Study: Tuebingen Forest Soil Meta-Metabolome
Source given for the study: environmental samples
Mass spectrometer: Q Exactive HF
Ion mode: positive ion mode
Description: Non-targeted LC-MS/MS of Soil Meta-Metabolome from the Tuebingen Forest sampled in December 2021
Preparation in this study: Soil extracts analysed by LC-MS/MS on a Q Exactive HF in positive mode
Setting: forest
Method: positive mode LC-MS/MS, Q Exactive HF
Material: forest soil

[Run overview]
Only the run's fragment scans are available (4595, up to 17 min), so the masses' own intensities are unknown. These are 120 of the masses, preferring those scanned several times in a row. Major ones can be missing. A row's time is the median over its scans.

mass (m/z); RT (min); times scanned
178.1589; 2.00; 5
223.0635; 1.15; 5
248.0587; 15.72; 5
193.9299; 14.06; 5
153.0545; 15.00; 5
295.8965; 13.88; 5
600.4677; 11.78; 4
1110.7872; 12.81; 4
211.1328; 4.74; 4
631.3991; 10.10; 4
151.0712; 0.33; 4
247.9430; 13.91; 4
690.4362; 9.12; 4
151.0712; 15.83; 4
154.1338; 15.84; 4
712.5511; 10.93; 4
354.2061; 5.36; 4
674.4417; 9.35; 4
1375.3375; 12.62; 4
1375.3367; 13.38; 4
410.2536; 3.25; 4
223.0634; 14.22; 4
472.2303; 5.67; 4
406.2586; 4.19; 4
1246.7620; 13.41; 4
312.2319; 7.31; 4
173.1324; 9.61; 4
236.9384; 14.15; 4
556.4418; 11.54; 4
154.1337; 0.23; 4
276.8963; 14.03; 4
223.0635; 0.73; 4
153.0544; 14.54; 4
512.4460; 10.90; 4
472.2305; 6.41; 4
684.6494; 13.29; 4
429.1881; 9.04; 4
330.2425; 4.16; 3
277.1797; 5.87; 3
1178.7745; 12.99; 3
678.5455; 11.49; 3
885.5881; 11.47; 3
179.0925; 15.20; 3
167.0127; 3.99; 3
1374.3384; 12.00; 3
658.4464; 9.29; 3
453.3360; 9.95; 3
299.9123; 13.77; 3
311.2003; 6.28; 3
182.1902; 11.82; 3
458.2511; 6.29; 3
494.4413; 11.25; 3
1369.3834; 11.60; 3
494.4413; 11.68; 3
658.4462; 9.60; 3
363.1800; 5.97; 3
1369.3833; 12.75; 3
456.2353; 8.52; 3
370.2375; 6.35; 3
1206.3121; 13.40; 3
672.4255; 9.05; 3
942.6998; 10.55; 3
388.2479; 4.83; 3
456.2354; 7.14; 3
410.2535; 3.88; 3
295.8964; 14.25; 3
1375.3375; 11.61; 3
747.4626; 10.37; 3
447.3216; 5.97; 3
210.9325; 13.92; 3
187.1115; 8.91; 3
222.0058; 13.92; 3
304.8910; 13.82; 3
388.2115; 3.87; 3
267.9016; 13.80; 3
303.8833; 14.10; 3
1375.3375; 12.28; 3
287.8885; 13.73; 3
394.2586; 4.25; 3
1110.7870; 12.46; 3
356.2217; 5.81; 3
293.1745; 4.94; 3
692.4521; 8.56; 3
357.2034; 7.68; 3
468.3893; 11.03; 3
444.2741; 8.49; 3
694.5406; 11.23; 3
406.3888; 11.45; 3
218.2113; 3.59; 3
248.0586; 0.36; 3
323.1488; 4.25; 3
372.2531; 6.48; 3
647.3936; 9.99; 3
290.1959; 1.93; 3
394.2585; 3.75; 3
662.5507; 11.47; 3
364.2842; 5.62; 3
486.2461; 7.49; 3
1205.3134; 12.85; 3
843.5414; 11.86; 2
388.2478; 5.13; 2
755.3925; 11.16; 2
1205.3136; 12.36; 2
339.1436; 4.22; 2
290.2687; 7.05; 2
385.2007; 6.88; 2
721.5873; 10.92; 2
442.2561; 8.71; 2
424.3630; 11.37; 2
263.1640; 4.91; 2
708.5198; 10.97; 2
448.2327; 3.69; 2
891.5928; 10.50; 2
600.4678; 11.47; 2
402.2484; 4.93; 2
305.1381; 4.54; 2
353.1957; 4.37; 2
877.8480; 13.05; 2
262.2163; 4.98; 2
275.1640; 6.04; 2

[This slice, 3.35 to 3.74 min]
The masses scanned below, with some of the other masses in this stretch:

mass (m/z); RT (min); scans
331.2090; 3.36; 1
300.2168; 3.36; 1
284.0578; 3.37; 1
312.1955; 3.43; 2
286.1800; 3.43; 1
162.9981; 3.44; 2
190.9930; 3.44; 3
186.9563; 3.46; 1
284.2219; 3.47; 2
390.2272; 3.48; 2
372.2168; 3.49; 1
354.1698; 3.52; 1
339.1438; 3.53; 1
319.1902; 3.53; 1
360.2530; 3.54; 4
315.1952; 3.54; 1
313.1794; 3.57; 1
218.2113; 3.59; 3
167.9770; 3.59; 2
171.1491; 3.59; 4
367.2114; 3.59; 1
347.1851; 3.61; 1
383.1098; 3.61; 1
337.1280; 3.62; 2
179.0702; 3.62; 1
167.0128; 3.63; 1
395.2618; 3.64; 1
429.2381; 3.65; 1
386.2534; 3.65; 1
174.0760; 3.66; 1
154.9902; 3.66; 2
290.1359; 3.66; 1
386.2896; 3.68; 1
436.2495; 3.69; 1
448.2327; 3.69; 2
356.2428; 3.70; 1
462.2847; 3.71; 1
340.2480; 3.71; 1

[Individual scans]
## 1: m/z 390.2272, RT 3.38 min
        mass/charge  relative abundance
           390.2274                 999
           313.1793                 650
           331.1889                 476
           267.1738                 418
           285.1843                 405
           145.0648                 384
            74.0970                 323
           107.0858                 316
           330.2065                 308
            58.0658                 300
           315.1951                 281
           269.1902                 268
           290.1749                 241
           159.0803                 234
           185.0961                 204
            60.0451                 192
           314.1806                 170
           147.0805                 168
Fragments: 313.1793 C20H25O3+, 267.1738 C19H23O+. Best ion formula, uncertain: C22H32NO5+. Confidence 0.67.

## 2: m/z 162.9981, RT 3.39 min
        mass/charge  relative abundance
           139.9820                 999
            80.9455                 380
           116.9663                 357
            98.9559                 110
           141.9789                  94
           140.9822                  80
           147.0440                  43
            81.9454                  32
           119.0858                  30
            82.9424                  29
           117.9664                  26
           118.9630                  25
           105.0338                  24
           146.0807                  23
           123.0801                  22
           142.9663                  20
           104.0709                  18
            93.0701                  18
Likely inorganic or metal-containing ion. Confidence 0.80.

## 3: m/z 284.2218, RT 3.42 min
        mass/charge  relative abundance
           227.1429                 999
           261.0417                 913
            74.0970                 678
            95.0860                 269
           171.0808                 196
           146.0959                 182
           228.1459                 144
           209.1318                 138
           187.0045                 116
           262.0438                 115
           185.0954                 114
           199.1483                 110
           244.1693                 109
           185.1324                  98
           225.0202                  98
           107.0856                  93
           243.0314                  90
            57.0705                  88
Peaks explained: 199.1483 C15H19+, 185.1324 C14H17+, 107.0856 C8H11+, 95.0860 C7H11+, 57.0705 C4H9+. Best ion formula, uncertain: C16H30NO3+. Some main peaks are unassigned, so the spectrum may be mixed.

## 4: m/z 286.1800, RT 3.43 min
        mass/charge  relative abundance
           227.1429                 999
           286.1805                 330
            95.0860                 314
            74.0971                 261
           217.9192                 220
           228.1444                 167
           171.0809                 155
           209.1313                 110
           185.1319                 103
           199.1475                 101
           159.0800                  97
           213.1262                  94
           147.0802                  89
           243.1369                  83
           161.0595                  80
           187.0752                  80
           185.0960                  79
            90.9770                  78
Fragments: 227.1429 C16H19O+, 95.0860 C7H11+. Ion C18H24NO2+, likely [M+H]+ of C18H23NO2; structure open. Confidence 0.74.

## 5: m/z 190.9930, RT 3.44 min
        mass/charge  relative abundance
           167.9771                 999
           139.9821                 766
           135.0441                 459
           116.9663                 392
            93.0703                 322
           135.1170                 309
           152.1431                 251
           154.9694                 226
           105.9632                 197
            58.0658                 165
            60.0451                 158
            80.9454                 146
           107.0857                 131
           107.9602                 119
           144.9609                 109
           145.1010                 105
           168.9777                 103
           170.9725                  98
Likely inorganic or metal-containing ion. Confidence 0.80.

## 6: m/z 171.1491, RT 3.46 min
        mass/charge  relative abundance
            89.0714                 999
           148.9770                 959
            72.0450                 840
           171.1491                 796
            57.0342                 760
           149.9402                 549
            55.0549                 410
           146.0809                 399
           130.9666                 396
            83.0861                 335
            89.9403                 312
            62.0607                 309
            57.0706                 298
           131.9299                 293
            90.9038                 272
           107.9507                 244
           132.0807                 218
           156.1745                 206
Assigned ions: 89.0714 C3H9N2O+, 83.0861 C6H11+, 72.0450 C3H6NO+, 62.0607 C2H8NO+, 57.0342 C3H5O+, 55.0549 C4H7+. Ion C9H19N2O+, likely [M+H]+ of C9H18N2O; structure open.

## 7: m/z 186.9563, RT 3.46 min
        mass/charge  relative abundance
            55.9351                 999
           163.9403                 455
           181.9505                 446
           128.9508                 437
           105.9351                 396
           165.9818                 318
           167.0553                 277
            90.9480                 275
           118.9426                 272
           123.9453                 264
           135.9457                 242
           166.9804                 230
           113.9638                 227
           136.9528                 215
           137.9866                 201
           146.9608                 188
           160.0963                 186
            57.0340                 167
Likely inorganic or metal-containing ion. Confidence 0.80.

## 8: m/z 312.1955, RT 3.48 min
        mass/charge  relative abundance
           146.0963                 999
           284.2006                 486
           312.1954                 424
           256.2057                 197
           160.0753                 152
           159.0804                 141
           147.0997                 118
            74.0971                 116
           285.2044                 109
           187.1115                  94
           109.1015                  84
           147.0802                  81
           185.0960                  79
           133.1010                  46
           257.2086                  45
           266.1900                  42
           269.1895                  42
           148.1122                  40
Fragments: 284.2006 C19H26NO+, 256.2057 C18H26N+, 146.0963 C10H12N+. Composition C20H26NO2+; not identified further. Confidence 0.99.

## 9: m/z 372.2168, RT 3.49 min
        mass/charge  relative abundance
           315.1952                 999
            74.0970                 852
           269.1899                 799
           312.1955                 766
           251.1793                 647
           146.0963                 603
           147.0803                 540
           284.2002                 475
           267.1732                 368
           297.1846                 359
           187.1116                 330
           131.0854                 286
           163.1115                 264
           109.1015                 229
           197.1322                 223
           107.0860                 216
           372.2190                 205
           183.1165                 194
Fragment formulas: 315.1952 C20H27O3+, 269.1899 C19H25O+, 74.0970 C4H12N+. Best ion formula, uncertain: C22H30NO4+. Confidence 0.79.

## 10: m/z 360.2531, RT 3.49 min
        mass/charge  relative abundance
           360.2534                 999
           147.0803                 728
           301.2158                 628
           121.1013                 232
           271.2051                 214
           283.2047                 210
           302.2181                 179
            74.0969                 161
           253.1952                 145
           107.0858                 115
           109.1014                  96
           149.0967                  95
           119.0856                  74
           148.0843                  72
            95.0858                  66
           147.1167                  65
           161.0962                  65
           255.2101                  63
Fragment formulas: 301.2158 C20H29O2+, 271.2051 C19H27O+, 253.1952 C19H25+, 147.0803 C10H11O+, 107.0858 C8H11+, 74.0969 C4H12N+. Composition C22H34NO3+; not identified further. Confidence 1.00. Class: Prenol lipids.

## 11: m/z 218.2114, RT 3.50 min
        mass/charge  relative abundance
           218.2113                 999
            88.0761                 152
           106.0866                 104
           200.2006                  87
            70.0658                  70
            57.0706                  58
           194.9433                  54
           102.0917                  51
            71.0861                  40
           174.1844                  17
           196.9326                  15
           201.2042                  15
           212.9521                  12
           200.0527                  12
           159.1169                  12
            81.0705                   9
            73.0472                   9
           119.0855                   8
Assigned product ions: 200.2006 C12H26NO+, 106.0866 C4H12NO2+, 102.0917 C5H12NO+, 88.0761 C4H10NO+, 70.0658 C4H8N+, 57.0706 C4H9+. Tentatively 2-[2-hydroxyethyl(octyl)amino]ethanol, CCCCCCCCN(CCO)CCO (C12H27NO2, [M+H]+). Confidence 0.56. Class: Organonitrogen compounds.
Ranked candidates:
- 0.56 2-[2-hydroxyethyl(octyl)amino]ethanol, CCCCCCCCN(CCO)CCO as [M+H]+
- 0.07 Dodecanoic acid, CCCCCCCCCCCC(=O)O as [M+NH4]+
- 0.37 something else

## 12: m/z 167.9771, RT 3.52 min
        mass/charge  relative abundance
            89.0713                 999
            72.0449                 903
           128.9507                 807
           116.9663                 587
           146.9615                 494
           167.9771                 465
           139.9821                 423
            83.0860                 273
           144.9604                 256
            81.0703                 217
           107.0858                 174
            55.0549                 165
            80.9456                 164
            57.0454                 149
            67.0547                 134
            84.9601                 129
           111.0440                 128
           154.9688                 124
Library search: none. No confident formula. Losses from the precursor: CO to 139.9821.

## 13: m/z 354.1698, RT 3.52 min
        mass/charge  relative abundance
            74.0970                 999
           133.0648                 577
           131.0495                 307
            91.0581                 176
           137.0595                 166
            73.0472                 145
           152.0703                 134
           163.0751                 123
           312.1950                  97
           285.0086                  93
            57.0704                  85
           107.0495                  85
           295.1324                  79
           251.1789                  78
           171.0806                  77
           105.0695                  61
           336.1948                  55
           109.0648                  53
Peaks explained: 163.0751 C10H11O2+, 152.0703 C8H10NO2+, 137.0595 C8H9O2+, 133.0648 C9H9O+, 131.0495 C9H7O+, 74.0970 C4H12N+. Best ion formula, uncertain: C21H24NO4+. Confidence 0.83.

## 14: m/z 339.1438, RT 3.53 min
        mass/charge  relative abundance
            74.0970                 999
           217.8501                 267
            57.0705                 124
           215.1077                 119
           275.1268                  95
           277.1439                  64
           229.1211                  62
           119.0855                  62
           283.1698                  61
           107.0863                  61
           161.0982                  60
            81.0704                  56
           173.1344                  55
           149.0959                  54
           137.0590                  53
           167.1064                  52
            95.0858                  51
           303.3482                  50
Composition C17H23O7+; not identified further. This scan alone may not settle the call. Some main peaks are unassigned, so the spectrum may be mixed.

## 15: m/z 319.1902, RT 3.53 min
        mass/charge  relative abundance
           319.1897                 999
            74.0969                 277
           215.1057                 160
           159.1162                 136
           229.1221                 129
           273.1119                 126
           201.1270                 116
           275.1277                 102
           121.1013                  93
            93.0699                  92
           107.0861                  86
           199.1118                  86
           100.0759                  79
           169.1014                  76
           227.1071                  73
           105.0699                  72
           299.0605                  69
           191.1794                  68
Fragment formulas: 275.1277 C16H19O4+, 229.1221 C15H17O2+, 201.1270 C14H17O+. Best ion formula, uncertain: C19H27O4+. Confidence 0.84.

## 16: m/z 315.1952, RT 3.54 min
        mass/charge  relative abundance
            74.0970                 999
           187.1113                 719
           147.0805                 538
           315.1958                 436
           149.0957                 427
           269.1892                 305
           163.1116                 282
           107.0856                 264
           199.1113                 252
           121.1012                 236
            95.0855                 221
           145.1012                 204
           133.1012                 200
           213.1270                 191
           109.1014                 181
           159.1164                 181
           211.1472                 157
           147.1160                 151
Fragment formulas: 187.1113 C13H15O+, 147.0805 C10H11O+. Composition C20H27O3+; not identified further. Confidence 1.00. Class: Prenol lipids. May be an in-source fragment.

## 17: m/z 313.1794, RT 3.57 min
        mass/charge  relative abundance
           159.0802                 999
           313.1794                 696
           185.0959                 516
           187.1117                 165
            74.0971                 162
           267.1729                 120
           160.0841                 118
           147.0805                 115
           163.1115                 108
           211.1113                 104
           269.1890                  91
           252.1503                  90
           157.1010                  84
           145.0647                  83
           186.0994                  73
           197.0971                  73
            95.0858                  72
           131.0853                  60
Fragments: 211.1113 C15H15O+, 187.1117 C13H15O+, 185.0959 C13H13O+, 163.1115 C11H15O+, 159.0802 C11H11O+, 147.0805 C10H11O+. Composition C20H25O3+; not identified further. Confidence 1.00. Class: Prenol lipids. May be an in-source fragment.

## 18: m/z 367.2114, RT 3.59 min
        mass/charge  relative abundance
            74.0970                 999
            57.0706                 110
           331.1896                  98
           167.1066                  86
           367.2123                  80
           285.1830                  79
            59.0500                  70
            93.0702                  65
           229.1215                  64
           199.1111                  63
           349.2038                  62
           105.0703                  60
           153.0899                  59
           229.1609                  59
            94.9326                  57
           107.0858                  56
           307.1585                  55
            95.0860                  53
Composition C20H31O6+; not identified further. Another ion of the same compound would help confirm this. Some main peaks are unassigned, so the spectrum may be mixed.

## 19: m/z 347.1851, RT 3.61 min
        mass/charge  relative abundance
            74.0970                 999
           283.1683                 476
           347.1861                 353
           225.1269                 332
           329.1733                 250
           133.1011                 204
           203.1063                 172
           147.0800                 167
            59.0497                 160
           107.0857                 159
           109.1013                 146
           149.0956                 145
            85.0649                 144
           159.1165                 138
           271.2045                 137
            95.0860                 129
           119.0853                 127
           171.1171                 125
Peaks explained: 225.1269 C16H17O+, 203.1063 C13H15O2+, 147.0800 C10H11O+. Composition C20H27O5+; not identified further. Confidence 1.00.

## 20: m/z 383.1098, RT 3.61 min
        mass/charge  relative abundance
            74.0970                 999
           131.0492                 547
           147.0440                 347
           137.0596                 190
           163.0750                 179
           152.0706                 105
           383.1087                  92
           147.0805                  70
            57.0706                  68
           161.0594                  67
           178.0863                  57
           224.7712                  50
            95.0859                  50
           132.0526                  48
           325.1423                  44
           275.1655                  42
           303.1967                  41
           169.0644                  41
Best ion formula, uncertain: C19H20NaO7+. Another ion of the same compound would help confirm this. Confidence 0.65.

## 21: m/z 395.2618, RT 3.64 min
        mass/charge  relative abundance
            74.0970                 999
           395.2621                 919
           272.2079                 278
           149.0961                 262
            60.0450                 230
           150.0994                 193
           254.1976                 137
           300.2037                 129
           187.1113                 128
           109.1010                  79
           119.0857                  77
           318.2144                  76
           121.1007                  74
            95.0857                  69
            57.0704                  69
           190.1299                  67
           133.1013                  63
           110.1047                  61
Composition C22H36NO5+; not identified further. The selected precursor is its M+1 isotope peak. Confidence 0.97.

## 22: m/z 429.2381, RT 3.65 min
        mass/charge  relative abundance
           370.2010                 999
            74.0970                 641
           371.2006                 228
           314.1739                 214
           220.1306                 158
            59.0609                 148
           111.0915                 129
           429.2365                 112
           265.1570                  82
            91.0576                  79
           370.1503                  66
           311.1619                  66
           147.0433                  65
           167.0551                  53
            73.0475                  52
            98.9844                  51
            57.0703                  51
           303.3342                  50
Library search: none. No confident formula. Fragments with one fitting formula: 111.0915 C6H11N2+, 57.0703 C4H9+.

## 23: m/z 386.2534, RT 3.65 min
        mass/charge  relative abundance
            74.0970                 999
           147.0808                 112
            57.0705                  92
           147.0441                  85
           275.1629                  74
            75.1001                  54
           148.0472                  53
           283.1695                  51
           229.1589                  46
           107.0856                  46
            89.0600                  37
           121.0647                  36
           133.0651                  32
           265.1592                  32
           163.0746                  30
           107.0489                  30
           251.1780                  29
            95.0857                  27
Fragment formulas: 147.0808 C10H11O+, 57.0705 C4H9+. Best ion formula, uncertain: C20H36NO6+. Confidence 0.79.

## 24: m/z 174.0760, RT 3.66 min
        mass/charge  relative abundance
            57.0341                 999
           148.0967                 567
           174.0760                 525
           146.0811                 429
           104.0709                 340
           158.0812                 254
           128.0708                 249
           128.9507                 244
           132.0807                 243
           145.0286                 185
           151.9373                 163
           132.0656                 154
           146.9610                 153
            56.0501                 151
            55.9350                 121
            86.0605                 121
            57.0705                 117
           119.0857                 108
Fragments: 146.0811 C6H12NO3+, 128.0708 C6H10NO2+, 104.0709 C4H10NO2+, 57.0341 C3H5O+. Composition C7H12NO4+; not identified further. Confidence 0.98.

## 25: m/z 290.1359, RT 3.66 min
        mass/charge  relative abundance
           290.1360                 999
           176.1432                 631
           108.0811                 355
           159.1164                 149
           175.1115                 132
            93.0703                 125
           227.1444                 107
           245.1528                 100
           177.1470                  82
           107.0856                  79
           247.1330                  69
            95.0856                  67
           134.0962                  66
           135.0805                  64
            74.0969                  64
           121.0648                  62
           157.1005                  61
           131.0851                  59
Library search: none. No confident formula. Fragments with one fitting formula: 134.0962 C9H12N+, 108.0811 C7H10N+, 107.0856 C8H11+, 95.0856 C7H11+, 93.0703 C7H9+.

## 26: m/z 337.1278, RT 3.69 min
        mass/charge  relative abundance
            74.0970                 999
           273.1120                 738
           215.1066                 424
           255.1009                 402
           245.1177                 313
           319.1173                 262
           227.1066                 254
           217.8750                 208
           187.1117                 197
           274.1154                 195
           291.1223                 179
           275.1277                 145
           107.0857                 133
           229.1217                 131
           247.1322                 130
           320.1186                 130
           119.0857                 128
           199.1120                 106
Peaks explained: 273.1120 C16H17O4+, 215.1066 C14H15O2+. Ion C17H21O7+, likely [M+H]+ of C17H20O7; structure open. Confidence 0.81.

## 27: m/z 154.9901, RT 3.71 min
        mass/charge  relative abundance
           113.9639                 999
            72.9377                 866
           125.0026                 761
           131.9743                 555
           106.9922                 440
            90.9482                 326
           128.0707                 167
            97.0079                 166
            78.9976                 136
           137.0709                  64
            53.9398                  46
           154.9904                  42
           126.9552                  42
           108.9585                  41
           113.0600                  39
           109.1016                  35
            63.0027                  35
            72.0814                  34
Reads as iron adduct ion (FeC4H7N2O+). Confidence 0.90.

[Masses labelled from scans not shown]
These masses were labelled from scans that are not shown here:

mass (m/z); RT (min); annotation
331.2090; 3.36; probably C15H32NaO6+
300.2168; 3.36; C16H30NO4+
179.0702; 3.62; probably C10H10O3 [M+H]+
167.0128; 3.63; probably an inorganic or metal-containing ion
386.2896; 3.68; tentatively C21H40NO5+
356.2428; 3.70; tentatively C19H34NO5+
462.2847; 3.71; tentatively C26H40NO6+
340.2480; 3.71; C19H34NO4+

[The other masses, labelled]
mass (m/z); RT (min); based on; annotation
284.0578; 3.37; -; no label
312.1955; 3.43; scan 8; C20H26NO2+
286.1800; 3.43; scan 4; probably C18H23NO2 [M+H]+
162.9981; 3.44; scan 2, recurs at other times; probably an inorganic or metal-containing ion (perhaps background, or a peak's tail)
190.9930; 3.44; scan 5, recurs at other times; probably an inorganic or metal-containing ion (perhaps background, or a peak's tail)
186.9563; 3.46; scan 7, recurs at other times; probably an inorganic or metal-containing ion (perhaps background, or a peak's tail)
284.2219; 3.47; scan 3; tentatively C16H30NO3+ (the spectrum may be mixed)
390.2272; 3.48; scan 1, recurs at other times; tentatively C22H32NO5+ (perhaps background, or a peak's tail)
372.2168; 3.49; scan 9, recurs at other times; tentatively C22H30NO4+ (perhaps background, or a peak's tail)
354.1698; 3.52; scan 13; tentatively C21H24NO4+
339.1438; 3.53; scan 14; probably C17H23O7+ (the spectrum may be mixed)
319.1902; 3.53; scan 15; tentatively C19H27O4+
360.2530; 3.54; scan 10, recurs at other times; C22H34NO3+ (perhaps background, or a peak's tail)
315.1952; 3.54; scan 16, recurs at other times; C20H27O3+ (perhaps background, or a peak's tail)
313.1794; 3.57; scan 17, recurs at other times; C20H25O3+ (perhaps background, or a peak's tail)
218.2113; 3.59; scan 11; tentatively 2-[2-hydroxyethyl(octyl)amino]ethanol, C12H27NO2 [M+H]+, usually a lab contaminant
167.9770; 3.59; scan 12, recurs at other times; no label (perhaps background, or a peak's tail)
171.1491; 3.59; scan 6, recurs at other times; probably C9H18N2O [M+H]+ (perhaps background, or a peak's tail)
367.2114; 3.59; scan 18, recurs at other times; probably C20H31O6+ (the spectrum may be mixed) (perhaps background, or a peak's tail)
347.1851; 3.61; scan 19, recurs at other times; C20H27O5+ (perhaps background, or a peak's tail)
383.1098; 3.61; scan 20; tentatively C19H20NaO7+
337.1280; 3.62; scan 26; probably C17H20O7 [M+H]+
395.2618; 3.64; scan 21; perhaps an isotope peak of C22H36NO5+
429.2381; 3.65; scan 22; no label
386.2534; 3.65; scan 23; tentatively C20H36NO6+
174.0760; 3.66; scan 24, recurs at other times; C7H12NO4+ (perhaps background, or a peak's tail)
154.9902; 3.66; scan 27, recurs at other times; probably an iron adduct ion (perhaps background, or a peak's tail)
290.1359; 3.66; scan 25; no label
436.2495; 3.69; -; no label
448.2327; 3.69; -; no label